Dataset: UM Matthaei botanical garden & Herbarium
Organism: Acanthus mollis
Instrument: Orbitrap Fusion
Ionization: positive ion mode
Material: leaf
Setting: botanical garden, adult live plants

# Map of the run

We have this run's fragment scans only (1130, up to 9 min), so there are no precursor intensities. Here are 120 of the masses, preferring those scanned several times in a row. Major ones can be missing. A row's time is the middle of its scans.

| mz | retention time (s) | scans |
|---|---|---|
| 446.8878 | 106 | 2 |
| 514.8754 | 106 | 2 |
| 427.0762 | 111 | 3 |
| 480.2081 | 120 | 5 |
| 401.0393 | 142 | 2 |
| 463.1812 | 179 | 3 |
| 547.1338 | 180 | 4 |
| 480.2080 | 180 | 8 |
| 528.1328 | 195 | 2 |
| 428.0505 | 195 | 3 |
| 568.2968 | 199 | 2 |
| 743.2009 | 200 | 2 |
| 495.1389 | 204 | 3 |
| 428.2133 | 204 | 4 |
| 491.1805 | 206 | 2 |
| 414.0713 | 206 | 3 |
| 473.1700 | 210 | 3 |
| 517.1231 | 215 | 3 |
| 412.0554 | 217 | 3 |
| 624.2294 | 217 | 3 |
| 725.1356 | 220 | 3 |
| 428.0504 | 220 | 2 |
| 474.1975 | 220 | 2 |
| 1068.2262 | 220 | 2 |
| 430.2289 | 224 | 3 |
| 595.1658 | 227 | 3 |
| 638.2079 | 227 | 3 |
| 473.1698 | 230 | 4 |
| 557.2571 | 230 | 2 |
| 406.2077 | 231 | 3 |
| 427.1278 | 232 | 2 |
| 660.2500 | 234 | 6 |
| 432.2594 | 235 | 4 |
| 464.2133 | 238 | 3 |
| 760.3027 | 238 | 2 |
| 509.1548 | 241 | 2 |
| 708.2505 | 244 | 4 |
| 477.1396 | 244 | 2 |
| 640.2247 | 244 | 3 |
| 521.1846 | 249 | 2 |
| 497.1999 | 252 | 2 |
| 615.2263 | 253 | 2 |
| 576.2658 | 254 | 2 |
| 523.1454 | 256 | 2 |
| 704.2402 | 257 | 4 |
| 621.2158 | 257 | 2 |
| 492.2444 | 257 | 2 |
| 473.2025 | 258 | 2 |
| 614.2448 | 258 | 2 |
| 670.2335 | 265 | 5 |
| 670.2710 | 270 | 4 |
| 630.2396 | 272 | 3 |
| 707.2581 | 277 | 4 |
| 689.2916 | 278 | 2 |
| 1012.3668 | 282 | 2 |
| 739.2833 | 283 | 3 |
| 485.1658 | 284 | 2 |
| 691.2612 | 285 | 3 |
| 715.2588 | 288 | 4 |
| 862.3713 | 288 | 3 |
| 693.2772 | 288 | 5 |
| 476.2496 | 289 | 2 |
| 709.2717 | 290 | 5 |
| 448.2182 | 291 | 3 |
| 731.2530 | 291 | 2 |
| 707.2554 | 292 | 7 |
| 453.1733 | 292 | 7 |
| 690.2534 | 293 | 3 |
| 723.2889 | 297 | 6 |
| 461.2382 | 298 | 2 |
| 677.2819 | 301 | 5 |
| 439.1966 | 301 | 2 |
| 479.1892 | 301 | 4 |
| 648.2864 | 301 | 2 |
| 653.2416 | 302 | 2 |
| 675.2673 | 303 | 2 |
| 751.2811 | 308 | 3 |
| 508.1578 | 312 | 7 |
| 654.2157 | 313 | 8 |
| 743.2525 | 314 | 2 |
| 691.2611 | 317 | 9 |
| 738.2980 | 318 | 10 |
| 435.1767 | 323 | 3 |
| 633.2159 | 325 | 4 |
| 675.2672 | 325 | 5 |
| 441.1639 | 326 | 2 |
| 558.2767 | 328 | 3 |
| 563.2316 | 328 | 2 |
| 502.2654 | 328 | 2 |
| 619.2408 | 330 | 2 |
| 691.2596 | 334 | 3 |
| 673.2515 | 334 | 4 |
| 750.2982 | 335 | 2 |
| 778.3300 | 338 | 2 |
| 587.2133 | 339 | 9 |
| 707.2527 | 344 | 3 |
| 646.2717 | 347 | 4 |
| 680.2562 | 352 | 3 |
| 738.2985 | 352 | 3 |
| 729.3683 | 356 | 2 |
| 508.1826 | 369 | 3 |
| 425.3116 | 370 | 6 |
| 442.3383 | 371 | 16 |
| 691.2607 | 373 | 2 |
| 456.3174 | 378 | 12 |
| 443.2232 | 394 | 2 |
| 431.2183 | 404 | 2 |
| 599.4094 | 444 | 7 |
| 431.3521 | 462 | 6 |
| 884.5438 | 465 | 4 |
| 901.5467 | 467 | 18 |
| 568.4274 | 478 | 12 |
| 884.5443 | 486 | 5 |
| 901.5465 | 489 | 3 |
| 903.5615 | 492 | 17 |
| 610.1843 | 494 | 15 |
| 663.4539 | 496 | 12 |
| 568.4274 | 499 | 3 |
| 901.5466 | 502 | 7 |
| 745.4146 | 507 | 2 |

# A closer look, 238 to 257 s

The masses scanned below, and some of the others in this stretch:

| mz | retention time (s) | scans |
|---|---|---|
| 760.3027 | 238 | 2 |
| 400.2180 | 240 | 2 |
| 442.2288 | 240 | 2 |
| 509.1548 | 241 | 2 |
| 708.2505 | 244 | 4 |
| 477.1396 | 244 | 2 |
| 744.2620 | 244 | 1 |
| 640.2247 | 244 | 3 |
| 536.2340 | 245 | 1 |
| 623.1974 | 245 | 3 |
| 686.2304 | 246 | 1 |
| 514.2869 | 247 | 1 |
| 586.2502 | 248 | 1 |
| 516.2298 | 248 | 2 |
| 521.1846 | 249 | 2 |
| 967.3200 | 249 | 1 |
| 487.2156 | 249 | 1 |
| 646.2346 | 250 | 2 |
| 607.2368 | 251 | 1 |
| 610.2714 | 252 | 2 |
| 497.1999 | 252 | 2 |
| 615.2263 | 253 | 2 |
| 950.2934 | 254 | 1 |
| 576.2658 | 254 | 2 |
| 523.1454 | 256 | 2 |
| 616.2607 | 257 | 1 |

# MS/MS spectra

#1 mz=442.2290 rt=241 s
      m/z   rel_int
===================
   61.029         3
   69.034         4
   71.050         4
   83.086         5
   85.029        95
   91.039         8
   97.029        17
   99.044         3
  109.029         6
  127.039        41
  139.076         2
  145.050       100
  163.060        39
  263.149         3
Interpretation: C18H36NO11+; most likely C18H32O11 as [M+NH4]+. No structure assigned. (p = 0.99). Likely class: Fatty Acyls.
Assigned peaks:
- 83.086 = C6H11+
- 85.029 = C4H5O2+
- 91.039 = C3H7O3+
- 97.029 = C5H5O2+
- 109.029 = C6H5O2+
- 127.039 = C6H7O3+
- 145.050 = C6H9O4+
- 163.060 = C6H11O5+

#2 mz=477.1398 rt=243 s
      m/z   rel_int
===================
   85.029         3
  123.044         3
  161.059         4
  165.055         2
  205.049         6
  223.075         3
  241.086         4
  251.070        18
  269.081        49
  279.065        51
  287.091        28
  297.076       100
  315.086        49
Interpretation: Ion formula C23H25O11+; adduct and structure open. (p = 0.99).
Assigned peaks:
- 161.059 = C10H9O2+
- 205.049 = C11H9O4+
- 241.086 = C15H13O3+
- 251.070 = C16H11O3+
- 269.081 = C16H13O4+
- 279.065 = C17H11O4+ loss of C6H14O7
- 287.091 = C16H15O5+ loss of C7H10O6
- 297.076 = C17H13O5+ loss of C6H12O6
- 315.086 = C17H15O6+ loss of C6H10O5

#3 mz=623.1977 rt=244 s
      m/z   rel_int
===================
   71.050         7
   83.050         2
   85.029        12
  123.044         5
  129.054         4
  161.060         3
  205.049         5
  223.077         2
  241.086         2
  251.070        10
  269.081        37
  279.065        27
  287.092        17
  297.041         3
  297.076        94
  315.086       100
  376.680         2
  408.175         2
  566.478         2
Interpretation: Ion formula C29H35O15+; adduct and structure open. (p = 0.99).
Assigned peaks:
- 71.050 = C4H7O+
- 85.029 = C4H5O2+
- 123.044 = C7H7O2+
- 129.054 = C6H9O3+
- 205.049 = C11H9O4+
- 251.070 = C16H11O3+
- 269.081 = C16H13O4+
- 279.065 = C17H11O4+
- 287.092 = C16H15O5+
- 297.076 = C17H13O5+
- 315.086 = C17H15O6+

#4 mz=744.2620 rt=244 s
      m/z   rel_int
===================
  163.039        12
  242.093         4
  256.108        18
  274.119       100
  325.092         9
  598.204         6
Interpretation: Formula candidates: C35H42N3O15+ 0.24.

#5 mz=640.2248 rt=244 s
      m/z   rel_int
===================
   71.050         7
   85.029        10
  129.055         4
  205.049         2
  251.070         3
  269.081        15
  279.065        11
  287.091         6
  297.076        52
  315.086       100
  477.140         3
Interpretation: C29H38NO15+; most likely C29H34O15 as [M+NH4]+. No structure assigned. (p = 0.98).
Assigned peaks:
- 71.050 = C4H7O+
- 85.029 = C4H5O2+
- 129.055 = C6H9O3+
- 269.081 = C16H13O4+
- 279.065 = C17H11O4+
- 287.091 = C16H15O5+
- 297.076 = C17H13O5+
- 315.086 = C17H15O6+

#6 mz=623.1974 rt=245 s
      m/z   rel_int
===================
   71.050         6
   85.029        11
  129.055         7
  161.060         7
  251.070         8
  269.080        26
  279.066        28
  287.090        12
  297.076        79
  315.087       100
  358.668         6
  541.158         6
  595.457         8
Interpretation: Comes out with scan 5, and the two masses fit one molecule, C29H34O15, as [M+NH4]+ there and [M+H]+ here. That would make the ion C29H35O15+.
Assigned peaks:
- 71.050 = C4H7O+
- 85.029 = C4H5O2+
- 129.055 = C6H9O3+
- 161.060 = C10H9O2+
- 269.080 = C16H13O4+
- 279.066 = C17H11O4+
- 297.076 = C17H13O5+
- 315.087 = C17H15O6+

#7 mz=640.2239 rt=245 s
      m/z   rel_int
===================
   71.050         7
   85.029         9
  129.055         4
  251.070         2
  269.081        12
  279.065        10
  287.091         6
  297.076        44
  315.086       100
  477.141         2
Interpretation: C29H38NO15+; most likely C29H34O15 as [M+NH4]+. No structure assigned. (p = 0.98).
Assigned peaks:
- 71.050 = C4H7O+
- 85.029 = C4H5O2+
- 269.081 = C16H13O4+
- 279.065 = C17H11O4+
- 287.091 = C16H15O5+
- 297.076 = C17H13O5+
- 315.086 = C17H15O6+

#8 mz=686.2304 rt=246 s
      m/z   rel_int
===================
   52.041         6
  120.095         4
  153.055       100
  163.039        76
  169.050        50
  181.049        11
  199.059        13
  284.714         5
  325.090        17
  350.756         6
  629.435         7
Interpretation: C30H40NO17+; most likely C30H36O17 as [M+NH4]+. No structure assigned. (p = 0.71).
Assigned peaks:
- 153.055 = C8H9O3+
- 163.039 = C9H7O3+
- 169.050 = C8H9O4+
- 181.049 = C9H9O4+

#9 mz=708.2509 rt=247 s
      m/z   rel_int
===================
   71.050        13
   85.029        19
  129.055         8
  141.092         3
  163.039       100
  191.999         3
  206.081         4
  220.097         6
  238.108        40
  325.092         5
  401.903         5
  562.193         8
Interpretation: C33H42NO16+; most likely C33H41NO16 as [M+H]+. No structure assigned. (p = 0.91).
Assigned peaks:
- 71.050 = C4H7O+
- 85.029 = C4H5O2+
- 129.055 = C6H9O3+
- 163.039 = C9H7O3+
- 220.097 = C12H14NO3+
- 238.108 = C12H16NO4+
- 325.092 = C15H17O8+
- 562.193 = C27H32NO12+ loss of C6H10O4

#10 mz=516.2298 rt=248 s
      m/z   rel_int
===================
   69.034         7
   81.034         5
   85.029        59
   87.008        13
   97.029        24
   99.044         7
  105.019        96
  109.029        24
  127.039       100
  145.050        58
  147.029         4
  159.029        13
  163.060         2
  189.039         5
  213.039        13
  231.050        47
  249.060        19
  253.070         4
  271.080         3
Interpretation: C20H38NO14+; most likely C20H34O14 as [M+NH4]+. No structure assigned. (p = 0.99).
Assigned peaks:
- 69.034 = C4H5O+
- 81.034 = C5H5O+
- 85.029 = C4H5O2+
- 87.008 = C3H3O3+
- 97.029 = C5H5O2+
- 99.044 = C5H7O2+
- 105.019 = C3H5O4+
- 109.029 = C6H5O2+
- 127.039 = C6H7O3+
- 145.050 = C6H9O4+
- 159.029 = C6H7O5+
- 189.039 = C7H9O6+
- 213.039 = C9H9O6+
- 231.050 = C9H11O7+
- 249.060 = C9H13O8+

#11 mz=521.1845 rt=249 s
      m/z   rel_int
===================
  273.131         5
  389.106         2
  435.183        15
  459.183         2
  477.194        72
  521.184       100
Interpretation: Comes out with scan 10, and the two masses fit one molecule, C20H34O14, as [M+NH4]+ there and [M+Na]+ here. The ion is then C20H34NaO14+.
Assigned peaks:
- 273.131 = C11H22NaO6+
- 435.183 = C17H32NaO11+ loss of C3H2O3
- 477.194 = C19H34NaO12+ loss of CO2
- 521.184 = precursor

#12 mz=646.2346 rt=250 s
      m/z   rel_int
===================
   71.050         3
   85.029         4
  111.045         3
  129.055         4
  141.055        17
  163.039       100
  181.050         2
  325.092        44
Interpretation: C28H40NO16+; most likely C28H36O16 as [M+NH4]+. No structure assigned. (p = 0.92).
Assigned peaks:
- 129.055 = C6H9O3+
- 141.055 = C7H9O3+
- 163.039 = C9H7O3+
- 325.092 = C15H17O8+

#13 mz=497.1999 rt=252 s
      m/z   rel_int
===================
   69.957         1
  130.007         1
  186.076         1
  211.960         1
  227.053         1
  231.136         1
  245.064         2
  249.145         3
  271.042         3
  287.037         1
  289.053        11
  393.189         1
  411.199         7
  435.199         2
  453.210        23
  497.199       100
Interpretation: C22H34NaO11+; most likely C22H34O11 as [M+Na]+. No structure assigned. (p = 0.95).
Assigned peaks:
- 227.053 = C8H12NaO6+
- 245.064 = C8H14NaO7+
- 289.053 = C9H14NaO9+
- 411.199 = C19H32NaO8+ loss of C3H2O3
- 435.199 = C21H32NaO8+ loss of CH2O3
- 453.210 = C21H34NaO9+ loss of CO2
- 497.199 = precursor

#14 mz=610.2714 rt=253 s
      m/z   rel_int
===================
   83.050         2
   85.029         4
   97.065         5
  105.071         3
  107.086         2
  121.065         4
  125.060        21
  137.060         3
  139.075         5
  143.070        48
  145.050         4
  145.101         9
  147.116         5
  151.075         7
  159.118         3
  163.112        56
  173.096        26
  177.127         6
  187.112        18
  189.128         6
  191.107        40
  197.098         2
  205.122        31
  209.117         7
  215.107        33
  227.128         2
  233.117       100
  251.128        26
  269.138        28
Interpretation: C26H44NO15+; most likely C26H40O15 as [M+NH4]+. No structure assigned. (p = 0.98).
Assigned peaks:
- 85.029 = C4H5O2+
- 97.065 = C6H9O+
- 125.060 = C7H9O2+
- 139.075 = C8H11O2+
- 143.070 = C7H11O3+
- 145.101 = C11H13+
- 147.116 = C11H15+
- 151.075 = C9H11O2+
- 163.112 = C11H15O+
- 173.096 = C12H13O+
- 177.127 = C12H17O+
- 187.112 = C13H15O+
- 189.128 = C13H17O+
- 191.107 = C12H15O2+
- 205.122 = C13H17O2+
- 209.117 = C12H17O3+
- 215.107 = C14H15O2+
- 233.117 = C14H17O3+
- 251.128 = C14H19O4+
- 269.138 = C14H21O5+

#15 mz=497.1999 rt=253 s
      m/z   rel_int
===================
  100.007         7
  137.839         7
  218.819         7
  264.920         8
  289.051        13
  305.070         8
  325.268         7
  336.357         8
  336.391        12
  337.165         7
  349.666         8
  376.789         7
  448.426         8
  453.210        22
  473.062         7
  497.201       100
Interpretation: Ion formula C22H34NaO11+; adduct and structure open. This scan alone may not settle the call.

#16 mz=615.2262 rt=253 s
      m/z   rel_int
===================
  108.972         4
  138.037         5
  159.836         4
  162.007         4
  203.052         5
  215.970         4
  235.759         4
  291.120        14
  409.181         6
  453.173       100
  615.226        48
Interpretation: Appears at about the same time as scan 14, and the two masses fit one molecule, C26H40O15, as [M+NH4]+ there and [M+Na]+ here. The ion is then C26H40NaO15+.
Assigned peaks:
- 291.120 = C14H20NaO5+
- 453.173 = C20H30NaO10+ loss of C6H10O5
- 615.226 = precursor

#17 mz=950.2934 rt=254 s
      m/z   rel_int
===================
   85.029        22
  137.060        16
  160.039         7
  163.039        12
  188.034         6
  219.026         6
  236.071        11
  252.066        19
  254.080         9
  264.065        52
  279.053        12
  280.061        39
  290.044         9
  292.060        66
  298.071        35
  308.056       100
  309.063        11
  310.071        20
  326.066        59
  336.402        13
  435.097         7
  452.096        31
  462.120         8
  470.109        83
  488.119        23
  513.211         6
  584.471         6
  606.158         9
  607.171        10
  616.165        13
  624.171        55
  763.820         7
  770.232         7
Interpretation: Tentative composition C43H52NO23+. (p = 0.67).
Assigned peaks:
- 85.029 = C4H5O2+
- 137.060 = C8H9O2+
- 160.039 = C9H6NO2+
- 163.039 = C9H7O3+
- 188.034 = C10H6NO3+
- 236.071 = C15H10NO2+
- 252.066 = C15H10NO3+
- 279.053 = C16H9NO4+•
- 280.061 = C16H10NO4+
- 298.071 = C16H12NO5+
- 308.056 = C17H10NO5+
- 309.063 = C17H11NO5+•
- 310.071 = C17H12NO5+
- 326.066 = C17H12NO6+
- 452.096 = C20H20O12+•
- 462.120 = C25H20NO8+
- 470.109 = C23H20NO10+
- 488.119 = C23H22NO11+
- 607.171 = C21H35O20+
- 616.165 = C26H32O17+•
- 624.171 = C31H30NO13+
- 770.232 = C37H40NO17+ loss of C6H12O6

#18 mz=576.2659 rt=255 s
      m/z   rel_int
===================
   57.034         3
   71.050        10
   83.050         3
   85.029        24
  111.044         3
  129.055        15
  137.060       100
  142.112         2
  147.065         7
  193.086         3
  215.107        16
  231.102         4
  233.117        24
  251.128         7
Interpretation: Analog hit: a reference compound | CC1=C2C(OC3OC(CO)C(O)C(O)C3O)OC=CC2(OC2OC(C)C(O)C(O)C2O)C(=O)C1 | [M+NH4]+ | delta +68.0626 | +C5H8. (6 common, 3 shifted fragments) That gives C26H38O13 ([M+NH4]+). The scaffold is a hypothesis.
Assigned peaks:
- 71.050 = C4H7O+
- 83.050 = C5H7O+
- 85.029 = C4H5O2+
- 111.044 = C6H7O2+
- 129.055 = C6H9O3+
- 137.060 = C8H9O2+
- 215.107 = C14H15O2+
- 231.102 = C14H15O3+
- 233.117 = C14H17O3+
- 251.128 = C14H19O4+

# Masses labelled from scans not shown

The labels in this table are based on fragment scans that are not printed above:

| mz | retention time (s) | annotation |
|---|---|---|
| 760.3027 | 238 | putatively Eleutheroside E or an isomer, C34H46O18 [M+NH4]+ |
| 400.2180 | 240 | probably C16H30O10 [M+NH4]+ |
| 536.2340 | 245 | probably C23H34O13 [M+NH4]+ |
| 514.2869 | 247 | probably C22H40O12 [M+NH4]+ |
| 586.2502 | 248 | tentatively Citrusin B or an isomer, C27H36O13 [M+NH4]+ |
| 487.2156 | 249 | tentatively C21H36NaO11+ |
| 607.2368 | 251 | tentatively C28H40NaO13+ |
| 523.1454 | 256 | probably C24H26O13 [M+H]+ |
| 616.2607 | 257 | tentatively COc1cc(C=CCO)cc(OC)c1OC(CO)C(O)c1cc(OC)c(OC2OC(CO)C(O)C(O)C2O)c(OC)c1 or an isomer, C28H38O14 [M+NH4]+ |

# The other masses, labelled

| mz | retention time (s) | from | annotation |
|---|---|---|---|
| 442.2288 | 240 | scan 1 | probably C18H32O11 [M+NH4]+ |
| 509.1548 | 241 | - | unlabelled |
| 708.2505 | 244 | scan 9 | probably C33H41NO16 [M+H]+ |
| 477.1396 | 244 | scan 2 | C23H25O11+ |
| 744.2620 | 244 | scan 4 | unlabelled |
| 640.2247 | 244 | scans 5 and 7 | probably C29H34O15 [M+NH4]+ |
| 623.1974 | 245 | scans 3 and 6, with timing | probably [M+H]+ of the molecule that gives 640.2247 (C29H34O15) |
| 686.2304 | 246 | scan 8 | probably C30H36O17 [M+NH4]+ |
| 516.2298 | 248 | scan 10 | probably C20H34O14 [M+NH4]+ |
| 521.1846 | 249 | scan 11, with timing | probably [M+Na]+ of the molecule that gives 516.2298 (C20H34O14) |
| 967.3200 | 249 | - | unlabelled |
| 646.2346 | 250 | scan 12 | probably C28H36O16 [M+NH4]+ |
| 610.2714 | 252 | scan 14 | probably C26H40O15 [M+NH4]+ |
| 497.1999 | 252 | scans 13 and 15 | probably C22H34O11 [M+Na]+ |
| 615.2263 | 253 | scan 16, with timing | probably [M+Na]+ of the molecule that gives 610.2714 (C26H40O15) |
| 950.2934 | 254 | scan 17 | tentatively C43H52NO23+ |
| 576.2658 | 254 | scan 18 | probably C26H38O13 [M+NH4]+ |

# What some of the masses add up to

- At 244 s, 2 masses probably come from one molecule, C29H34O15: 640.2247 [M+NH4]+ and 623.1974 [M+H]+.
- At 248 s, 2 masses probably come from one molecule, C20H34O14: 516.2298 [M+NH4]+ and 521.1846 [M+Na]+.
- At 252 s, 2 masses probably come from one molecule, C26H40O15: 610.2714 [M+NH4]+ and 615.2263 [M+Na]+.